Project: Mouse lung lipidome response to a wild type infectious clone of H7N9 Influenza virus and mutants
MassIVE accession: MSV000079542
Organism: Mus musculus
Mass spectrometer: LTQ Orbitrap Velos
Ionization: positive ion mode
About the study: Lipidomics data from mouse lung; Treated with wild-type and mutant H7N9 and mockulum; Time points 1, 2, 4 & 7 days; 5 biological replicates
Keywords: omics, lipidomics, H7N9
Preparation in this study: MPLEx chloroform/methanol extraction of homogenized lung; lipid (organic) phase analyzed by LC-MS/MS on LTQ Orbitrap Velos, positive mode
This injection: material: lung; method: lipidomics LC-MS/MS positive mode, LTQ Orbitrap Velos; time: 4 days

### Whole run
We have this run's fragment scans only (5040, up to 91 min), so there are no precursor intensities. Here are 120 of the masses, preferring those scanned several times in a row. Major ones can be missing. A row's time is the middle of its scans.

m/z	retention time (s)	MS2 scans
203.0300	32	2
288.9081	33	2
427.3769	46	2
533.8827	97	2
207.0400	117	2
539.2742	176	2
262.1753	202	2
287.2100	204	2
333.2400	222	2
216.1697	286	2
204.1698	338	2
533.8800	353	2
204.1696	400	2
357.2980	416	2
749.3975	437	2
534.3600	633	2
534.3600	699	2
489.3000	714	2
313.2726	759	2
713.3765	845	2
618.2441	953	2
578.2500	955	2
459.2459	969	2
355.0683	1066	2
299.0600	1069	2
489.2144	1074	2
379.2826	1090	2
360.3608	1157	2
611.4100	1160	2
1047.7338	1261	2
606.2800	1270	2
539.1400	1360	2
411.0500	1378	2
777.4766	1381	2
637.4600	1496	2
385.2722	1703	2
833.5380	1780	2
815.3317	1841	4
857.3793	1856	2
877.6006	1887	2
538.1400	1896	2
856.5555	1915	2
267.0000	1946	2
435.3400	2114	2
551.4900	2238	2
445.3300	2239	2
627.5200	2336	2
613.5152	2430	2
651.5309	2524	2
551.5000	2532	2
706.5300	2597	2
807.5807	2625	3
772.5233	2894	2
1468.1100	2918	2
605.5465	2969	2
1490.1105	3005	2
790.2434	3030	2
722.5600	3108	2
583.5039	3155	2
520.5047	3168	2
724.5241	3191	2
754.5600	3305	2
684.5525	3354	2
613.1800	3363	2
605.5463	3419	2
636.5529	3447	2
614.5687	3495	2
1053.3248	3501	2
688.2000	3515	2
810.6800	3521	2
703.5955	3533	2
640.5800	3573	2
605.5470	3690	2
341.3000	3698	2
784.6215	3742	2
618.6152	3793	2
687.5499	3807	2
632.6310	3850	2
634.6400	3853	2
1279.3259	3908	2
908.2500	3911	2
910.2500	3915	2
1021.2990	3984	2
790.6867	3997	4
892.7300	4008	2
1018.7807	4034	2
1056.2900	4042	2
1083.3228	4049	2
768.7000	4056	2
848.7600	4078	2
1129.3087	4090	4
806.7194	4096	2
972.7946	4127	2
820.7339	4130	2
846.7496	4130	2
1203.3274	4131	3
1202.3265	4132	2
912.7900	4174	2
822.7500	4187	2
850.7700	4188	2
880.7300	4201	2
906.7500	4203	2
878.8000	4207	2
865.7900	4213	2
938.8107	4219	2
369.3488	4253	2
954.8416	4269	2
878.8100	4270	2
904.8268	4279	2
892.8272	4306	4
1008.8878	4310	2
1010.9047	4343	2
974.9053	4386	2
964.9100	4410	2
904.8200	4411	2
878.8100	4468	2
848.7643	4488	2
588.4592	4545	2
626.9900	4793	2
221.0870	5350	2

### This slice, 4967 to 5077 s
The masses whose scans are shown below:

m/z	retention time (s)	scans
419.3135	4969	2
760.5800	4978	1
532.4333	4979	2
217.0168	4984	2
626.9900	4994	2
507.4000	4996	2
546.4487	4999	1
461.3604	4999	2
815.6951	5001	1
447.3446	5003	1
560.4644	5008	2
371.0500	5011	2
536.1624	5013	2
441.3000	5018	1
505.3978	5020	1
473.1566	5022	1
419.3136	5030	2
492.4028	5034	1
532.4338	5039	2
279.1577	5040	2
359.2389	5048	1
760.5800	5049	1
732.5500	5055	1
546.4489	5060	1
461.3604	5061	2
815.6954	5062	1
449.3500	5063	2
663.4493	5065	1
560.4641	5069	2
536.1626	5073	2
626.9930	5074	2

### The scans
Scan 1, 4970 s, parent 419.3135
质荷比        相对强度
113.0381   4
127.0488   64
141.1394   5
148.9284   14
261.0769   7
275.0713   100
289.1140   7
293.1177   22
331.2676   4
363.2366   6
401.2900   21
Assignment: Composition C26H43O4+; not identified further. This scan alone may not settle the call. Some main peaks are unassigned, so the spectrum may be mixed.

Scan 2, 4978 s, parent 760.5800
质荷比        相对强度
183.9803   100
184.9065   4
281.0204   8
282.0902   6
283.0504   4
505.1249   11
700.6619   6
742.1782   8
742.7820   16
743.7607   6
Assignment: Best ion formula, uncertain: C42H83NO8P+. This scan alone may not settle the call.

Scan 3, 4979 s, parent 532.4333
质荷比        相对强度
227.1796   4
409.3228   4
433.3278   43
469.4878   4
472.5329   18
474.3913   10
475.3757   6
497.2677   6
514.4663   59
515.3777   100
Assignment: Best ion formula, uncertain: C33H58NO4+. This scan alone may not settle the call. Some main peaks are unassigned, so the spectrum may be mixed.

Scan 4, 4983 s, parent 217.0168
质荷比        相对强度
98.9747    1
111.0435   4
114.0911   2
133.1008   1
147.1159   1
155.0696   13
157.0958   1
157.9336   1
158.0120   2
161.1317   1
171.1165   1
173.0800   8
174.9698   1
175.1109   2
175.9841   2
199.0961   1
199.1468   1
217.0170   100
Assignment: Losses from the precursor: C3H6 to 174.9698. Small ions: 111.0435 C6H7O2+.

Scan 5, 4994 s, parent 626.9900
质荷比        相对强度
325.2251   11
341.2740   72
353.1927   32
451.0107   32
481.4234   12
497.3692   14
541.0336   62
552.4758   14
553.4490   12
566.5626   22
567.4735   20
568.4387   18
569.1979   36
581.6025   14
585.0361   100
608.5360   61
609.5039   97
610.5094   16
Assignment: Likely inorganic or metal-containing ion. This scan alone may not settle the call.

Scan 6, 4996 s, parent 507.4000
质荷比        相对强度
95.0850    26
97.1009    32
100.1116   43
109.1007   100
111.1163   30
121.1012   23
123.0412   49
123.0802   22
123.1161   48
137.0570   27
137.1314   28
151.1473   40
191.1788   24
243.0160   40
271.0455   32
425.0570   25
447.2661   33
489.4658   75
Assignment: Small ions: 151.1473 C11H19+, 137.1314 C10H17+, 123.1161 C9H15+, 123.0802 C8H11O+, 121.1012 C9H13+, 111.1163 C8H15+, 109.1007 C8H13+, 100.1116 C6H14N+, 97.1009 C7H13+, 95.0850 C7H11+.

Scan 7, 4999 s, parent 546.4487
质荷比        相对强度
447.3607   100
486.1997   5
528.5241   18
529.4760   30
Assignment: Best ion formula, uncertain: C34H60NO4+. This scan alone may not settle the call.
Peaks: 447.3607: C32H47O+

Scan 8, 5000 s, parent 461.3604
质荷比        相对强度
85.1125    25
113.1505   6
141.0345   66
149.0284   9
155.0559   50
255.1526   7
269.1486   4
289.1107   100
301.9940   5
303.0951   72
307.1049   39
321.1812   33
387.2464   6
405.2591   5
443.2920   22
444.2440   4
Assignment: Composition C29H49O4+; not identified further. This scan alone may not settle the call. Some main peaks are unassigned, so the spectrum may be mixed.

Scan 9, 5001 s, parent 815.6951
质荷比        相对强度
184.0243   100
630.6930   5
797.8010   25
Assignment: Best ion formula, uncertain: C47H96N2O6P+. This scan alone may not settle the call.

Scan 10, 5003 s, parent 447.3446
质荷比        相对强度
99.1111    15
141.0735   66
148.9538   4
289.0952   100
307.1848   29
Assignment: Best ion formula, uncertain: C28H47O4+. Some main peaks are unassigned, so the spectrum may be mixed.

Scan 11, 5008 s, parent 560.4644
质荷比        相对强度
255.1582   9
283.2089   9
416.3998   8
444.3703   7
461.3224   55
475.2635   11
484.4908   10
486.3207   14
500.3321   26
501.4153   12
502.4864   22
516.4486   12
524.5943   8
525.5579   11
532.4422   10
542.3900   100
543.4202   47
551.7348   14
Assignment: Composition C35H62NO4+; not identified further. This scan alone may not settle the call. Some main peaks are unassigned, so the spectrum may be mixed.

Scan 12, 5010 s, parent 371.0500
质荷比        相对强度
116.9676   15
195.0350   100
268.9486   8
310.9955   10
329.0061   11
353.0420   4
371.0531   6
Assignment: Formula candidates: C15H16FN2O4S2+ 0.33.

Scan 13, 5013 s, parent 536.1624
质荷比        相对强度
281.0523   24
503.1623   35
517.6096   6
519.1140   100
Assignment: Likely siloxane background ion. This scan alone may not settle the call.

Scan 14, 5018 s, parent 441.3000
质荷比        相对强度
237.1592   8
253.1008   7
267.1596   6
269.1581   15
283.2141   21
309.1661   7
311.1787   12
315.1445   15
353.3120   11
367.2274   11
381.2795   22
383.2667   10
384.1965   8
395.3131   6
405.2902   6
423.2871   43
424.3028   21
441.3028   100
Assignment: Losses from the precursor: C2H4O2 to 381.2795.

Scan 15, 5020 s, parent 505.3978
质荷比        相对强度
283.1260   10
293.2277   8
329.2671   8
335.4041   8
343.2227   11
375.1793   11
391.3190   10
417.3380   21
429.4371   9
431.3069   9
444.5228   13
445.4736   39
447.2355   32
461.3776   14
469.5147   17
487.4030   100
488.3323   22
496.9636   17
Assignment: Best ion formula, uncertain: C30H53N2O4+. This scan alone may not settle the call. Some main peaks are unassigned, so the spectrum may be mixed.

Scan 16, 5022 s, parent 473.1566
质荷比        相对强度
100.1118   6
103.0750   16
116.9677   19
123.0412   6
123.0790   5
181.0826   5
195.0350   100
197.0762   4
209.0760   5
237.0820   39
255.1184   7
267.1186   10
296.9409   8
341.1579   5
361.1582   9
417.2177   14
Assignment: Small ions: 103.0750 C5H11O2+, 100.1118 C6H14N+.

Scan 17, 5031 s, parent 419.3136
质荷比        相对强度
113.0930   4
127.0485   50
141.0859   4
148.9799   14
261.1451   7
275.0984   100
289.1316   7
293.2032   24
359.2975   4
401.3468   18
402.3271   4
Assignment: Composition C26H43O4+; not identified further. This scan alone may not settle the call. Some main peaks are unassigned, so the spectrum may be mixed.

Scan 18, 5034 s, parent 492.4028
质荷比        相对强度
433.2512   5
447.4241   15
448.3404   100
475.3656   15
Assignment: Formula candidates: C30H54NO4+ 0.66. If right, neutral C30H53NO4, [M+H]+.

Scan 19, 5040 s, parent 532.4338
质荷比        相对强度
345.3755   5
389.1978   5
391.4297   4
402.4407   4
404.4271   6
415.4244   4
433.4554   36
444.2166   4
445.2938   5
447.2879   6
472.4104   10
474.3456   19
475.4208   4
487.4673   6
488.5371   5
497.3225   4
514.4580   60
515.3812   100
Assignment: Best ion formula, uncertain: C33H58NO4+. Some main peaks are unassigned, so the spectrum may be mixed.

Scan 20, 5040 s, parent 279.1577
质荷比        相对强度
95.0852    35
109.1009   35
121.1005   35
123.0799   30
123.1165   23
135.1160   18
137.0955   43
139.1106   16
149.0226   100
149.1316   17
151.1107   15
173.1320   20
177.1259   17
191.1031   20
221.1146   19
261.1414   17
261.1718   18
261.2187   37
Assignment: Ion C16H23O4+, likely [M+H]+ of C16H22O4; structure open.
Peaks: 95.0852: C7H11+ (C9H12O4 lost) | 109.1009: C8H13+ (C8H10O4 lost) | 121.1005: C9H13+ (C7H10O4 lost) | 123.0799: C8H11O+ (C8H12O3 lost) | 123.1165: C9H15+ (C7H8O4 lost) | 135.1160: C10H15+ (C6H8O4 lost) | 137.0955: C9H13O+ (C7H10O3 lost) | 139.1106: C9H15O+ (C7H8O3 lost) | 149.0226: C8H5O3+ (C8H18O lost) | 149.1316: C11H17+ (C5H6O4 lost) | 151.1107: C10H15O+ (C6H8O3 lost) | 173.1320: C13H17+ (C3H6O4 lost) | 177.1259: C12H17O+ (C4H6O3 lost)

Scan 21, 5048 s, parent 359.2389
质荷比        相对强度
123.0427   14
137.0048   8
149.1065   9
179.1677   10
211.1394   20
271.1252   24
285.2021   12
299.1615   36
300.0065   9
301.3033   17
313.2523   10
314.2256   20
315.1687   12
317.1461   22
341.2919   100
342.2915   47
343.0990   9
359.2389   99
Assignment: Small ions: 149.1065 C9H13N2+.

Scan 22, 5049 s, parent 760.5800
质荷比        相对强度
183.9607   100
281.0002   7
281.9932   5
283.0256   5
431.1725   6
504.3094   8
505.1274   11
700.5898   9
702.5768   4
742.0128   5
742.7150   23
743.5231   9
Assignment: Composition C42H83NO8P+; not identified further. This scan alone may not settle the call. Some main peaks are unassigned, so the spectrum may be mixed.

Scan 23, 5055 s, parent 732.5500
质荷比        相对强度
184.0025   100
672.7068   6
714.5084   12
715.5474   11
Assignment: Best ion formula, uncertain: C40H79NO8P+.

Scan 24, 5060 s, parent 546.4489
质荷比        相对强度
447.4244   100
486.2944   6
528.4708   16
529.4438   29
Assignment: Best ion formula, uncertain: C34H60NO4+. This scan alone may not settle the call.

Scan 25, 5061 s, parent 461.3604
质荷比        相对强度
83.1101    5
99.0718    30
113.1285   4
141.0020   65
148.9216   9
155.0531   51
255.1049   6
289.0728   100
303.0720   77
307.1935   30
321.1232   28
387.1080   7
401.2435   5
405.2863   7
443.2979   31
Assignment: Composition C29H49O4+; not identified further. This scan alone may not settle the call. Some main peaks are unassigned, so the spectrum may be mixed.

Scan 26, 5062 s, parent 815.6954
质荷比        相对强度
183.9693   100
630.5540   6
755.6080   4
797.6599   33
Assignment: Composition C47H96N2O6P+; not identified further. This scan alone may not settle the call. Some main peaks are unassigned, so the spectrum may be mixed.

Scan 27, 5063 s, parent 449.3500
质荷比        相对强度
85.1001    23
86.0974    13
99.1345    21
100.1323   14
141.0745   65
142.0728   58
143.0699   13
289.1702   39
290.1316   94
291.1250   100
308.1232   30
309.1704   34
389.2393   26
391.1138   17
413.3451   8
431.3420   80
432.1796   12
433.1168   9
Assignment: Small ions: 143.0699 C7H11O3+, 85.1001 C6H13+.

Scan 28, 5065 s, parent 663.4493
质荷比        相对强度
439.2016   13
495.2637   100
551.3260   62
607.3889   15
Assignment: [M+H]+ of C42H63O4P, probably Tris(2,4-di-tert-butylphenyl)phosphate, CC(C)(C)c1ccc(OP(=O)(Oc2ccc(C(C)(C)C)cc2C(C)(C)C)Oc2ccc(C(C)(C)C)cc2C(C)(C)C)c(C(C)(C)C)c1. Likely class: Organic phosphoric acids and derivatives.
Peaks: 439.2016: C26H32O4P+ | 495.2637: C30H40O4P+ (C12H24 lost) | 551.3260: C34H48O4P+ (C8H16 lost) | 607.3889: C38H56O4P+ (C4H8 lost)
Possible structures for C42H63O4P [M+H]+ (probability): Tris(2,4-di-tert-butylphenyl)phosphate, CC(C)(C)c1ccc(OP(=O)(Oc2ccc(C(C)(C)C)cc2C(C)(C)C)Oc2ccc(C(C)(C)C)cc2C(C)(C)C)c(C(C)(C)C)c1 (0.80) | tris(3,5-ditert-butylphenyl) phosphate, CC(C)(C)c1cc(OP(=O)(Oc2cc(C(C)(C)C)cc(C(C)(C)C)c2)Oc2cc(C(C)(C)C)cc(C(C)(C)C)c2)cc(C(C)(C)C)c1 (0.04) | something else (0.16)

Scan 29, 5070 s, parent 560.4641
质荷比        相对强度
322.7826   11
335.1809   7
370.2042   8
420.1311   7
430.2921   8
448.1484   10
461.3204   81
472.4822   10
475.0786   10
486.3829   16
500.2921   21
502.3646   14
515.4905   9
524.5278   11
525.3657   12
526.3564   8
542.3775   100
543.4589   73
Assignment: Composition C35H62NO4+; not identified further. This scan alone may not settle the call. Some main peaks are unassigned, so the spectrum may be mixed.

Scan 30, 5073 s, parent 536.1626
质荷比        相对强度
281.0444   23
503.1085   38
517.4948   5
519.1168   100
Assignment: Likely siloxane background ion. This scan alone may not settle the call.

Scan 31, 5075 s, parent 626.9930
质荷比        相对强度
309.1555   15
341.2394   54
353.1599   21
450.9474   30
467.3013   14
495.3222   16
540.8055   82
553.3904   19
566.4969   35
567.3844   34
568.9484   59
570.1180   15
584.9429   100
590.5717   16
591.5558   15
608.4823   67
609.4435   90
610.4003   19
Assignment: Likely inorganic or metal-containing ion. This scan alone may not settle the call.

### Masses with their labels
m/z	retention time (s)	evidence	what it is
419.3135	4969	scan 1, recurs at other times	probably C26H43O4+ (the spectrum may be mixed) (perhaps background, or a peak's tail)
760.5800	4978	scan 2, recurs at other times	tentatively C42H83NO8P+ (perhaps background, or a peak's tail)
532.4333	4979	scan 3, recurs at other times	tentatively C33H58NO4+ (the spectrum may be mixed) (perhaps background, or a peak's tail)
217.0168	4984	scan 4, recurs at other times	unknown (perhaps background, or a peak's tail)
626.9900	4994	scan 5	probably an inorganic or metal-containing ion
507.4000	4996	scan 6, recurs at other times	unknown (perhaps background, or a peak's tail)
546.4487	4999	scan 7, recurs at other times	tentatively C34H60NO4+ (perhaps background, or a peak's tail)
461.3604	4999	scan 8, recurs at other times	probably C29H49O4+ (the spectrum may be mixed) (perhaps background, or a peak's tail)
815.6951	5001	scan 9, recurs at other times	tentatively C47H96N2O6P+ (perhaps background, or a peak's tail)
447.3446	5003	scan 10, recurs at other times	tentatively C28H47O4+ (the spectrum may be mixed) (perhaps background, or a peak's tail)
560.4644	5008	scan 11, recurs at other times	probably C35H62NO4+ (the spectrum may be mixed) (perhaps background, or a peak's tail)
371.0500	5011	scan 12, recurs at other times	unknown (perhaps background, or a peak's tail)
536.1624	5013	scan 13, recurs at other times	probably a siloxane background ion (perhaps background, or a peak's tail)
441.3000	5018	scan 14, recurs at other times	unknown (perhaps background, or a peak's tail)
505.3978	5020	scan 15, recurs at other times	tentatively C30H53N2O4+ (the spectrum may be mixed) (perhaps background, or a peak's tail)
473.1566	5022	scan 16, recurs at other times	unknown (perhaps background, or a peak's tail)
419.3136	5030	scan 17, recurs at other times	probably C26H43O4+ (the spectrum may be mixed) (perhaps background, or a peak's tail)
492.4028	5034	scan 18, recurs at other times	unknown (perhaps background, or a peak's tail)
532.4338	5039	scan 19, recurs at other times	tentatively C33H58NO4+ (the spectrum may be mixed) (perhaps background, or a peak's tail)
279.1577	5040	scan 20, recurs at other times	probably C16H22O4 [M+H]+ (perhaps background, or a peak's tail)
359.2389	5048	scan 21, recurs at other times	unknown (perhaps background, or a peak's tail)
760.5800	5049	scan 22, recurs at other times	probably C42H83NO8P+ (the spectrum may be mixed) (perhaps background, or a peak's tail)
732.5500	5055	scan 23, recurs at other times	tentatively C40H79NO8P+ (perhaps background, or a peak's tail)
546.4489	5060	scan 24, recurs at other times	tentatively C34H60NO4+ (perhaps background, or a peak's tail)
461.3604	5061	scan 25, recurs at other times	probably C29H49O4+ (the spectrum may be mixed) (perhaps background, or a peak's tail)
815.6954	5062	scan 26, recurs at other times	probably C47H96N2O6P+ (the spectrum may be mixed) (perhaps background, or a peak's tail)
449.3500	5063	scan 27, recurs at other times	unknown (perhaps background, or a peak's tail)
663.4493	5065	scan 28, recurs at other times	likely Tris(2,4-di-tert-butylphenyl)phosphate, C42H63O4P [M+H]+, usually a lab contaminant (perhaps background, or a peak's tail)
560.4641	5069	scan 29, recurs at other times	probably C35H62NO4+ (the spectrum may be mixed) (perhaps background, or a peak's tail)
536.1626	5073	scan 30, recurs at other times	probably a siloxane background ion (perhaps background, or a peak's tail)
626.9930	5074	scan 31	probably an inorganic or metal-containing ion